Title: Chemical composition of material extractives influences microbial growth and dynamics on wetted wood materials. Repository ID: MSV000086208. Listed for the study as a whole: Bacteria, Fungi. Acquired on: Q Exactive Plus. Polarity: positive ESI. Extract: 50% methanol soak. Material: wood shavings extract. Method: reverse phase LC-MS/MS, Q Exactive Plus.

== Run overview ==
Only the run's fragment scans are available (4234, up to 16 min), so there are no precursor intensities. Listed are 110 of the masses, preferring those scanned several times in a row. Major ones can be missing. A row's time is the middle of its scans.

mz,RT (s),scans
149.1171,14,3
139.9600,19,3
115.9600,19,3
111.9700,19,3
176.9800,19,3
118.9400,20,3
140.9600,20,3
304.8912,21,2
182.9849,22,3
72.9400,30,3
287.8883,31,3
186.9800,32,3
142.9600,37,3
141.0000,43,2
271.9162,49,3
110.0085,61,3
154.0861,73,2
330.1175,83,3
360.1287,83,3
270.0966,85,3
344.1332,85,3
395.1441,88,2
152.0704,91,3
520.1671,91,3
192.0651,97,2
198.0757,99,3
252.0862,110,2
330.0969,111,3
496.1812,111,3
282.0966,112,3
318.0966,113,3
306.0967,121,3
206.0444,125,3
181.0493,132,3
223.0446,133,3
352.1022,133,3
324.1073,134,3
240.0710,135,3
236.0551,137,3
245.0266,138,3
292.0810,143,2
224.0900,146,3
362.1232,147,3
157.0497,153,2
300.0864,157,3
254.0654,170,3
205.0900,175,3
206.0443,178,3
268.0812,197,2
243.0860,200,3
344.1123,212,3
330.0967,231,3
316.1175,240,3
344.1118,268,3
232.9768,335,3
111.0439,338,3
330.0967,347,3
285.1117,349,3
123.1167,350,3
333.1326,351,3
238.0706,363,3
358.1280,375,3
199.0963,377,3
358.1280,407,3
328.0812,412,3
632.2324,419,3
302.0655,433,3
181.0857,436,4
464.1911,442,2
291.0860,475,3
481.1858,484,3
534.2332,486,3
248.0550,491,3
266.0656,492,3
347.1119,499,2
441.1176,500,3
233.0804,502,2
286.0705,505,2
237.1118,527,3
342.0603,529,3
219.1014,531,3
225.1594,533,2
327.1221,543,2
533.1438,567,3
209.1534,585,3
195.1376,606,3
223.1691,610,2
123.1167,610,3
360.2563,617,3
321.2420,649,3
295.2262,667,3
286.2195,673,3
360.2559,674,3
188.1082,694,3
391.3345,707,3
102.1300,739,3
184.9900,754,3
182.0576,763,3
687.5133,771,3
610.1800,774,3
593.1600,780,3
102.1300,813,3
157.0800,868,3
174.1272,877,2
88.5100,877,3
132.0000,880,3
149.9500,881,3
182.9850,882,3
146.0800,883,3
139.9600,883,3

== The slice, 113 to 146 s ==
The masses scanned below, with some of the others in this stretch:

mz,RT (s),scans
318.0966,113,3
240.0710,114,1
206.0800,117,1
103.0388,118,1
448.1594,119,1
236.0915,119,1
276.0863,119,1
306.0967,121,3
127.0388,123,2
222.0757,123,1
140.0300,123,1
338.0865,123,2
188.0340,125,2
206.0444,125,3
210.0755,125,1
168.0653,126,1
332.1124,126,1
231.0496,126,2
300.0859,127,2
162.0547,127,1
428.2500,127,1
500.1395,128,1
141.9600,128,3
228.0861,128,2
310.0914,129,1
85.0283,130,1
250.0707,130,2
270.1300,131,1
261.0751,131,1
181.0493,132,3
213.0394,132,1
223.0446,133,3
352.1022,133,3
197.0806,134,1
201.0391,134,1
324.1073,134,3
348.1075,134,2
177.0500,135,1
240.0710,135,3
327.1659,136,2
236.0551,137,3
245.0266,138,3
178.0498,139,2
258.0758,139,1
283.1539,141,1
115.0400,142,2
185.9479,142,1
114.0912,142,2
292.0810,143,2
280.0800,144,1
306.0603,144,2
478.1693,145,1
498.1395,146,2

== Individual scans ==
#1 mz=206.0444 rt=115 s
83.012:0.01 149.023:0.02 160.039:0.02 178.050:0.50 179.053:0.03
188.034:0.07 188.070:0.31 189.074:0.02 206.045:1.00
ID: C10H8NO4+; most likely C10H7NO4 as [M+H]+. No structure assigned. Estimated probability 0.97.
Peaks: m/z 160.039 C9H6NO2+ (loss of CH2O2) | m/z 178.050 C9H8NO3+ (loss of CO) | m/z 188.034 C10H6NO3+ (loss of H2O) | m/z 206.045 C10H8NO4+ (precursor)

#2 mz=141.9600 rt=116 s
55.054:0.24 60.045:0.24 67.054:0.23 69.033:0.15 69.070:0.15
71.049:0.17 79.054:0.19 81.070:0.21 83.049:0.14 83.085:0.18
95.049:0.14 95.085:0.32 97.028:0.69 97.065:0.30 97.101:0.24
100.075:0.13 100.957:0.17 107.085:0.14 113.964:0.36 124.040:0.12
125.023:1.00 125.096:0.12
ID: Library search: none. No formula scored well.

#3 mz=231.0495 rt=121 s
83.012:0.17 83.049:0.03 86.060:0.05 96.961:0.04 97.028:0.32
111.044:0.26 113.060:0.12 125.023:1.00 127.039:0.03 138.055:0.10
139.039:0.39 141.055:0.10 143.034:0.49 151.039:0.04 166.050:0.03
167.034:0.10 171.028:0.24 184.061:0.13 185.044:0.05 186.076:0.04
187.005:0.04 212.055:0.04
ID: Ion formula C9H11O7+; adduct and structure open. Estimated probability 1.00.
Peaks: m/z 83.012 C4H3O2+ | m/z 97.028 C5H5O2+ | m/z 111.044 C6H7O2+ | m/z 113.060 C6H9O2+ | m/z 125.023 C6H5O3+ | m/z 139.039 C7H7O3+ (loss of C2H4O4) | m/z 141.055 C7H9O3+ (loss of C2H2O4) | m/z 143.034 C6H7O4+ (loss of C3H4O3) | m/z 151.039 C8H7O3+ (loss of CH4O4) | m/z 167.034 C8H7O4+ (loss of CH2O2 + H2O) | m/z 171.028 C7H7O5+ (loss of C2H4O2) | m/z 185.044 C8H9O5+ (loss of CH2O2)

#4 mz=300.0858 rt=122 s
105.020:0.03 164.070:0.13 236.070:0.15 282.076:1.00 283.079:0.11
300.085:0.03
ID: C16H14NO5+; most likely C16H13NO5 as [M+H]+. No structure assigned. Estimated probability 0.73.
Peaks: m/z 164.070 C9H10NO2+ | m/z 236.070 C15H10NO2+ (loss of CH2O2 + H2O) | m/z 282.076 C16H12NO4+ (loss of H2O) | m/z 300.085 C16H14NO5+ (precursor)

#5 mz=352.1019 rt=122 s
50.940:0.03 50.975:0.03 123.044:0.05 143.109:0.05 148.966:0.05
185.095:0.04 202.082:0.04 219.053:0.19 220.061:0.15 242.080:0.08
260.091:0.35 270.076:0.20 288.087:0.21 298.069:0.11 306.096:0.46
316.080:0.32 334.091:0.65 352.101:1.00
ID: C16H18NO8+; most likely C16H17NO8 as [M+H]+. No structure assigned. Estimated probability 0.74.
Peaks: m/z 123.044 C7H7O2+ | m/z 185.095 C13H13O+ | m/z 219.053 C11H9NO4+• | m/z 220.061 C11H10NO4+ | m/z 242.080 C14H12NO3+ | m/z 260.091 C14H14NO4+ (loss of C2H4O4) | m/z 270.076 C15H12NO4+ | m/z 288.087 C15H14NO5+ (loss of CH2O2 + H2O) | m/z 298.069 C16H12NO5+ (loss of 3 H2O) | m/z 306.096 C15H16NO6+ (loss of CH2O2) | m/z 316.080 C16H14NO6+ (loss of 2 H2O) | m/z 334.091 C16H16NO7+ (loss of H2O) | m/z 352.101 C16H18NO8+ (precursor)

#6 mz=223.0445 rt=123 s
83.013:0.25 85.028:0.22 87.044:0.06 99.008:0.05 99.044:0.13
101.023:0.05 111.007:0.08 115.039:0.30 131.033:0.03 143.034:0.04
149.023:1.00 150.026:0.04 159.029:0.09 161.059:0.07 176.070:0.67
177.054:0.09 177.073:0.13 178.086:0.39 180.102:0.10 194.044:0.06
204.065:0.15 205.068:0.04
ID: C7H11O8+; most likely C7H10O8 as [M+H]+. No structure assigned. Much of the strong signal is not assigned to this ion.

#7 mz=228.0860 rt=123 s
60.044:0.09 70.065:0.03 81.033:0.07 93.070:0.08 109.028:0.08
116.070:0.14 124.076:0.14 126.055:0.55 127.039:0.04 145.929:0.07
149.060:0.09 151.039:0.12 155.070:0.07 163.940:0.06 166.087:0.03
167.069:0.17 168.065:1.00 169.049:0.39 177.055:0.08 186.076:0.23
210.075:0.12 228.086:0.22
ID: Ion formula C10H14NO5+; adduct and structure open. Estimated probability 0.99.
Peaks: m/z 60.044 C2H6NO+ | m/z 81.033 C5H5O+ | m/z 93.070 C7H9+ | m/z 109.028 C6H5O2+ | m/z 116.070 C5H10NO2+ | m/z 124.076 C7H10NO+ | m/z 126.055 C6H8NO2+ | m/z 149.060 C9H9O2+ (loss of CH5NO3) | m/z 151.039 C8H7O3+ (loss of C2H7NO2) | m/z 155.070 C8H11O3+ (loss of C2H3NO2) | m/z 167.069 C9H11O3+ (loss of CH3NO2) | m/z 168.065 C8H10NO3+ (loss of C2H4O2) | m/z 169.049 C8H9O4+ (loss of C2H5NO) | m/z 186.076 C8H12NO4+ (loss of C2H2O) | m/z 210.075 C10H12NO4+ (loss of H2O) | m/z 228.086 C10H14NO5+ (precursor)

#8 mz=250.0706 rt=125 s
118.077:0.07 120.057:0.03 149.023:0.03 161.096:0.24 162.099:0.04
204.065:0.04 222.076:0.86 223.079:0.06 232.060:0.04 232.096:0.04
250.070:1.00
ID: C12H12NO5+; most likely C12H11NO5 as [M+H]+. No structure assigned. Estimated probability 0.84.
Peaks: m/z 204.065 C11H10NO3+ (loss of CH2O2) | m/z 222.076 C11H12NO4+ (loss of CO) | m/z 232.060 C12H10NO4+ (loss of H2O) | m/z 250.070 C12H12NO5+ (precursor)

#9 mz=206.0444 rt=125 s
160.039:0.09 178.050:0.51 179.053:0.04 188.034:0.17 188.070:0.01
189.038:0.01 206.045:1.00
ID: Ion formula C10H8NO4+; adduct and structure open. Estimated probability 1.00. Likely class: Quinolines and derivatives.
Peaks: m/z 160.039 C9H6NO2+ (loss of CH2O2) | m/z 178.050 C9H8NO3+ (loss of CO) | m/z 188.034 C10H6NO3+ (loss of H2O) | m/z 206.045 C10H8NO4+ (precursor)

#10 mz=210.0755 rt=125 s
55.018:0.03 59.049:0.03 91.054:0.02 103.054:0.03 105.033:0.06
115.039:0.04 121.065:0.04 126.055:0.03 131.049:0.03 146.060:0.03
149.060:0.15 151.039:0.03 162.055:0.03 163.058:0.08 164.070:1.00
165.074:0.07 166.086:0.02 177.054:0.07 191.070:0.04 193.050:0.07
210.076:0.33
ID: C10H12NO4+; most likely C10H11NO4 as [M+H]+. No structure assigned. Estimated probability 0.99.
Peaks: m/z 105.033 C7H5O+ | m/z 115.039 C5H7O3+ (loss of C5H5NO) | m/z 121.065 C8H9O+ (loss of C2H3NO3) | m/z 149.060 C9H9O2+ (loss of CH3NO2) | m/z 164.070 C9H10NO2+ (loss of CH2O2) | m/z 193.050 C10H9O4+ (loss of NH3) | m/z 210.076 C10H12NO4+ (precursor)

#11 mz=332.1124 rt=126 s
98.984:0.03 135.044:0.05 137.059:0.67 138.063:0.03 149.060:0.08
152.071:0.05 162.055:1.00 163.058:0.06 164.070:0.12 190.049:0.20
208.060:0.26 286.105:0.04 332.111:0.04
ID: C17H18NO6+; most likely C17H17NO6 as [M+H]+. No structure assigned. Estimated probability 0.99.
Peaks: m/z 135.044 C8H7O2+ | m/z 137.059 C8H9O2+ | m/z 149.060 C9H9O2+ | m/z 152.071 C8H10NO2+ | m/z 162.055 C9H8NO2+ | m/z 164.070 C9H10NO2+ | m/z 190.049 C10H8NO3+ | m/z 208.060 C10H10NO4+ | m/z 332.111 C17H18NO6+ (precursor)

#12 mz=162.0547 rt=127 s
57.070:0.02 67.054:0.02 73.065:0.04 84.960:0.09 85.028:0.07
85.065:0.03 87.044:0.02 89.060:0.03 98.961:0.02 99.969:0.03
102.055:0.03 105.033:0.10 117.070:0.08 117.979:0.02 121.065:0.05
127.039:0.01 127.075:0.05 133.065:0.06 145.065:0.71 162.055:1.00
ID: Ion formula probably C9H8NO2+.

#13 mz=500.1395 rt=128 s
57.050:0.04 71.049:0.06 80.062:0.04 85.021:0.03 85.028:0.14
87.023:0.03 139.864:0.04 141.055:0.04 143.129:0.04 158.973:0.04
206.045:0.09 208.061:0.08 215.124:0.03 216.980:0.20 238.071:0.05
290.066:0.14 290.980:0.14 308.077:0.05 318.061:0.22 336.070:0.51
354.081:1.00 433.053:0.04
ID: Ion formula probably C21H26NO13+. Estimated probability 0.81.
Peaks: m/z 71.049 C4H7O+ | m/z 85.028 C4H5O2+ | m/z 206.045 C10H8NO4+ | m/z 208.061 C10H10NO4+ | m/z 238.071 C11H12NO5+ | m/z 290.066 C14H12NO6+ | m/z 308.077 C14H14NO7+ | m/z 318.061 C15H12NO7+ | m/z 336.070 C15H14NO8+ | m/z 354.081 C15H16NO9+

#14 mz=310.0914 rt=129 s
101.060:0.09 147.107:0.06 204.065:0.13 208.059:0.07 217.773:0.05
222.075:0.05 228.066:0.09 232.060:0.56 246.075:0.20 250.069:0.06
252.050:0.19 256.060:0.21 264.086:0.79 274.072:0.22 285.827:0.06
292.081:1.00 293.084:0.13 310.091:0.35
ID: C14H16NO7+; most likely C14H15NO7 as [M+H]+. No structure assigned. Estimated probability 0.93.
Candidates for C14H15NO7 [M+H]+, with the chance of each: OC1=NC2C(O)C(O)C(O)C(O)C2c2cc3c(cc21)OCO3 0.11 | OC1=NC2C(CC(O)C(O)C2O)c2cc3c(c(O)c21)OCO3 0.07 | other 0.82
Peaks: m/z 101.060 C5H9O2+ | m/z 204.065 C11H10NO3+ | m/z 208.059 C10H10NO4+ | m/z 222.075 C11H12NO4+ (loss of C3H4O3) | m/z 228.066 C13H10NO3+ | m/z 232.060 C12H10NO4+ (loss of C2H6O3) | m/z 246.075 C13H12NO4+ (loss of CH2O2 + H2O) | m/z 250.069 C12H12NO5+ (loss of C2H4O2) | m/z 252.050 C11H10NO6+ (loss of C3H6O) | m/z 256.060 C14H10NO4+ (loss of 3 H2O) | m/z 264.086 C13H14NO5+ (loss of CH2O2) | m/z 274.072 C14H12NO5+ (loss of 2 H2O) | m/z 292.081 C14H14NO6+ (loss of H2O) | m/z 310.091 C14H16NO7+ (precursor)

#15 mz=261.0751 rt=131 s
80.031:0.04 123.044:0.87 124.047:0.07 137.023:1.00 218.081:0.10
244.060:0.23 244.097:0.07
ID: C14H13O5+; most likely C14H12O5 as [M+H]+. No structure assigned. Estimated probability 0.99. Likely class: Stilbenes.
Peaks: m/z 123.044 C7H7O2+ | m/z 137.023 C7H5O3+

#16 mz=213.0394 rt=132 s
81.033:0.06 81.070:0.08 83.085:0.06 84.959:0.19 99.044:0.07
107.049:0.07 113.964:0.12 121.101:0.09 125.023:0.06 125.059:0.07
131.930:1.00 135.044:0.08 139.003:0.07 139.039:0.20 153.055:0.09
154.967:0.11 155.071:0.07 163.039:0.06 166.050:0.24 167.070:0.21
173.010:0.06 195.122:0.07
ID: Ion formula C9H9O6+; adduct and structure open. Another ion of the same compound would help confirm this. Much of the strong signal is not assigned to this ion.

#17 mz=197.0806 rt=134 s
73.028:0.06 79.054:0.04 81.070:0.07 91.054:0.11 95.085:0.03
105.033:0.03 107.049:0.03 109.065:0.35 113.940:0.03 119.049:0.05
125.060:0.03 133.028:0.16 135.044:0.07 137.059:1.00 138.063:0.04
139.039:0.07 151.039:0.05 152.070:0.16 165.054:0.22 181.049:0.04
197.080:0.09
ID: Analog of 1-(2-hydroxy-4,6-dimethoxyphenyl)-2-methoxyethan-1-one (COCC(=O)c1c(O)cc(OC)cc1OC); mass difference -30.0106, -CH2O. Formula C10H12O4, [M+H]+. The formula is firmer than the structure.
Peaks: m/z 79.054 C6H7+ | m/z 81.070 C6H9+ | m/z 91.054 C7H7+ | m/z 105.033 C7H5O+ (loss of C3H8O3) | m/z 107.049 C7H7O+ (loss of C3H6O3) | m/z 109.065 C7H9O+ (loss of C3H4O3) | m/z 125.060 C7H9O2+ (loss of C3H4O2) | m/z 133.028 C8H5O2+ | m/z 135.044 C8H7O2+ (loss of C2H6O2) | m/z 137.059 C8H9O2+ (loss of C2H4O2) | m/z 151.039 C8H7O3+ (loss of C2H6O) | m/z 165.054 C9H9O3+ (loss of CH4O) | m/z 197.080 C10H13O4+ (precursor)

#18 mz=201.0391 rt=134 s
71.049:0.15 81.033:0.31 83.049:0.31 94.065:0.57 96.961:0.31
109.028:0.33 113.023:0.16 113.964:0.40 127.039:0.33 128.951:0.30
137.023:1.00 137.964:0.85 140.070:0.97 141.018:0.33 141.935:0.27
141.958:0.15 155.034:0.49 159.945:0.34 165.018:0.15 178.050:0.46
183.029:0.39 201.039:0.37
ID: C8H9O6+; most likely C8H8O6 as [M+H]+. No structure assigned.

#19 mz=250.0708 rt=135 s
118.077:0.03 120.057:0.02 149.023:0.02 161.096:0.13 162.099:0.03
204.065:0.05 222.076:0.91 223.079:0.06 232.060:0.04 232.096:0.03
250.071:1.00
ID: C12H12NO5+; most likely C12H11NO5 as [M+H]+. No structure assigned. Estimated probability 0.84.
Peaks: m/z 204.065 C11H10NO3+ (loss of CH2O2) | m/z 222.076 C11H12NO4+ (loss of CO) | m/z 232.060 C12H10NO4+ (loss of H2O) | m/z 250.071 C12H12NO5+ (precursor)

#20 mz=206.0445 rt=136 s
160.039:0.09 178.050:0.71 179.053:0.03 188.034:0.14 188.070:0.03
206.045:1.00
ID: Ion formula C10H8NO4+; adduct and structure open. Estimated probability 1.00. Likely class: Quinolines and derivatives.
Peaks: m/z 160.039 C9H6NO2+ (loss of CH2O2) | m/z 178.050 C9H8NO3+ (loss of CO) | m/z 188.034 C10H6NO3+ (loss of H2O) | m/z 206.045 C10H8NO4+ (precursor)

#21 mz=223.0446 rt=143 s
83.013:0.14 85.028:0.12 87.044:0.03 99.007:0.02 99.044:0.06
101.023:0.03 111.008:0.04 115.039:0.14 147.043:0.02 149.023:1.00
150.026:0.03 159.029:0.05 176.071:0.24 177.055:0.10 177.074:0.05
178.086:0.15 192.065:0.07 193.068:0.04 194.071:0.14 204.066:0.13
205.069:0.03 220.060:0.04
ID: C7H11O8+; most likely C7H10O8 as [M+H]+. No structure assigned. Much of the strong signal is not assigned to this ion.

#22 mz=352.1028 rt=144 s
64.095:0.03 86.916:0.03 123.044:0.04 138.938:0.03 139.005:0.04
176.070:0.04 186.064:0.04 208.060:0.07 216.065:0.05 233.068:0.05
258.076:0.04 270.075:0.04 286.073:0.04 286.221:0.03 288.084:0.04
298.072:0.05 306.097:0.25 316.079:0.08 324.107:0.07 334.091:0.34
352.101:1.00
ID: Ion formula probably C16H18NO8+. Estimated probability 0.81.
Peaks: m/z 123.044 C7H7O2+ | m/z 176.070 C10H10NO2+ | m/z 208.060 C10H10NO4+ | m/z 216.065 C12H10NO3+ | m/z 233.068 C12H11NO4+• | m/z 258.076 C14H12NO4+ (loss of C2H6O4) | m/z 270.075 C15H12NO4+ | m/z 288.084 C12H16O8+• | m/z 298.072 C16H12NO5+ (loss of 3 H2O) | m/z 306.097 C15H16NO6+ (loss of CH2O2) | m/z 316.079 C16H14NO6+ (loss of 2 H2O) | m/z 324.107 C15H18NO7+ (loss of CO) | m/z 334.091 C16H16NO7+ (loss of H2O) | m/z 352.101 C16H18NO8+ (precursor)

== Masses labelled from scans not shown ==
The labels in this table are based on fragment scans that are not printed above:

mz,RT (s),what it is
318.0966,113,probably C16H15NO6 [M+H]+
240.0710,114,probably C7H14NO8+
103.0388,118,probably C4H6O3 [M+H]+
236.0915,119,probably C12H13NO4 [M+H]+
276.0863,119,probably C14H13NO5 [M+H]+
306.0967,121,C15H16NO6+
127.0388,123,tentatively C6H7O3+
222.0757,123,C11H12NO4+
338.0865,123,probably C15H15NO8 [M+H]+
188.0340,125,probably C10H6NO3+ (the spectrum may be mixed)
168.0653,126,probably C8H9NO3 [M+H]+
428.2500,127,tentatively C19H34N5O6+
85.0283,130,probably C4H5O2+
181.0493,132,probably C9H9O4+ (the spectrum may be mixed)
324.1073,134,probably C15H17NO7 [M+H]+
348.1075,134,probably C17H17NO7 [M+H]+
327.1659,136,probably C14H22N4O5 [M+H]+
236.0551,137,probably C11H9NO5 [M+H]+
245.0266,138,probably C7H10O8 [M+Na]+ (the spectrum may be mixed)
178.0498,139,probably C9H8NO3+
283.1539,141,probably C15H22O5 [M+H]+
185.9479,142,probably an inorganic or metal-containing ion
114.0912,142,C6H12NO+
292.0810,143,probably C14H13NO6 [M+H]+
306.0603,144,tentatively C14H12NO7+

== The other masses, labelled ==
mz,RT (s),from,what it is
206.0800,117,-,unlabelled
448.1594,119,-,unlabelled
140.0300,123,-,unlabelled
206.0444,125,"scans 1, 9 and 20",probably C10H7NO4 [M+H]+
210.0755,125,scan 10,probably C10H11NO4 [M+H]+
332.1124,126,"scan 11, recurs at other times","probably C17H17NO6 [M+H]+ (perhaps background, or a peak's tail)"
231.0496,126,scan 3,C9H11O7+
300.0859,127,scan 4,probably C16H13NO5 [M+H]+
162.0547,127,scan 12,tentatively C9H8NO2+
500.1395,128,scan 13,tentatively C21H26NO13+
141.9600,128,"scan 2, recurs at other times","unlabelled (perhaps background, or a peak's tail)"
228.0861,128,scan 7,C10H14NO5+
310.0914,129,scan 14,probably C14H15NO7 [M+H]+
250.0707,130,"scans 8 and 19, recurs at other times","probably C12H11NO5 [M+H]+ (perhaps background, or a peak's tail)"
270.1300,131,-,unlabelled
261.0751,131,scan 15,probably C14H12O5 [M+H]+
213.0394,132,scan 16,probably C9H9O6+ (the spectrum may be mixed)
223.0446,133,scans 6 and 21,probably C7H10O8 [M+H]+ (the spectrum may be mixed)
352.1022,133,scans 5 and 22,probably C16H17NO8 [M+H]+
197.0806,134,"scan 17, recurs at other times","probably C10H12O4 [M+H]+ (perhaps background, or a peak's tail)"
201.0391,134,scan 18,probably C8H8O6 [M+H]+
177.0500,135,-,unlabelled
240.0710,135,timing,probably [M+NH4]+ of the molecule that gives 223.0446 (C7H10O8)
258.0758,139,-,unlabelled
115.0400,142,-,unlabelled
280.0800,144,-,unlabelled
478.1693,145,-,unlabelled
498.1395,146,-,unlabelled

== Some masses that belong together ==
- At 133 s, 2 masses probably come from one molecule, C7H10O8: 223.0446 [M+H]+ and 240.0710 [M+NH4]+.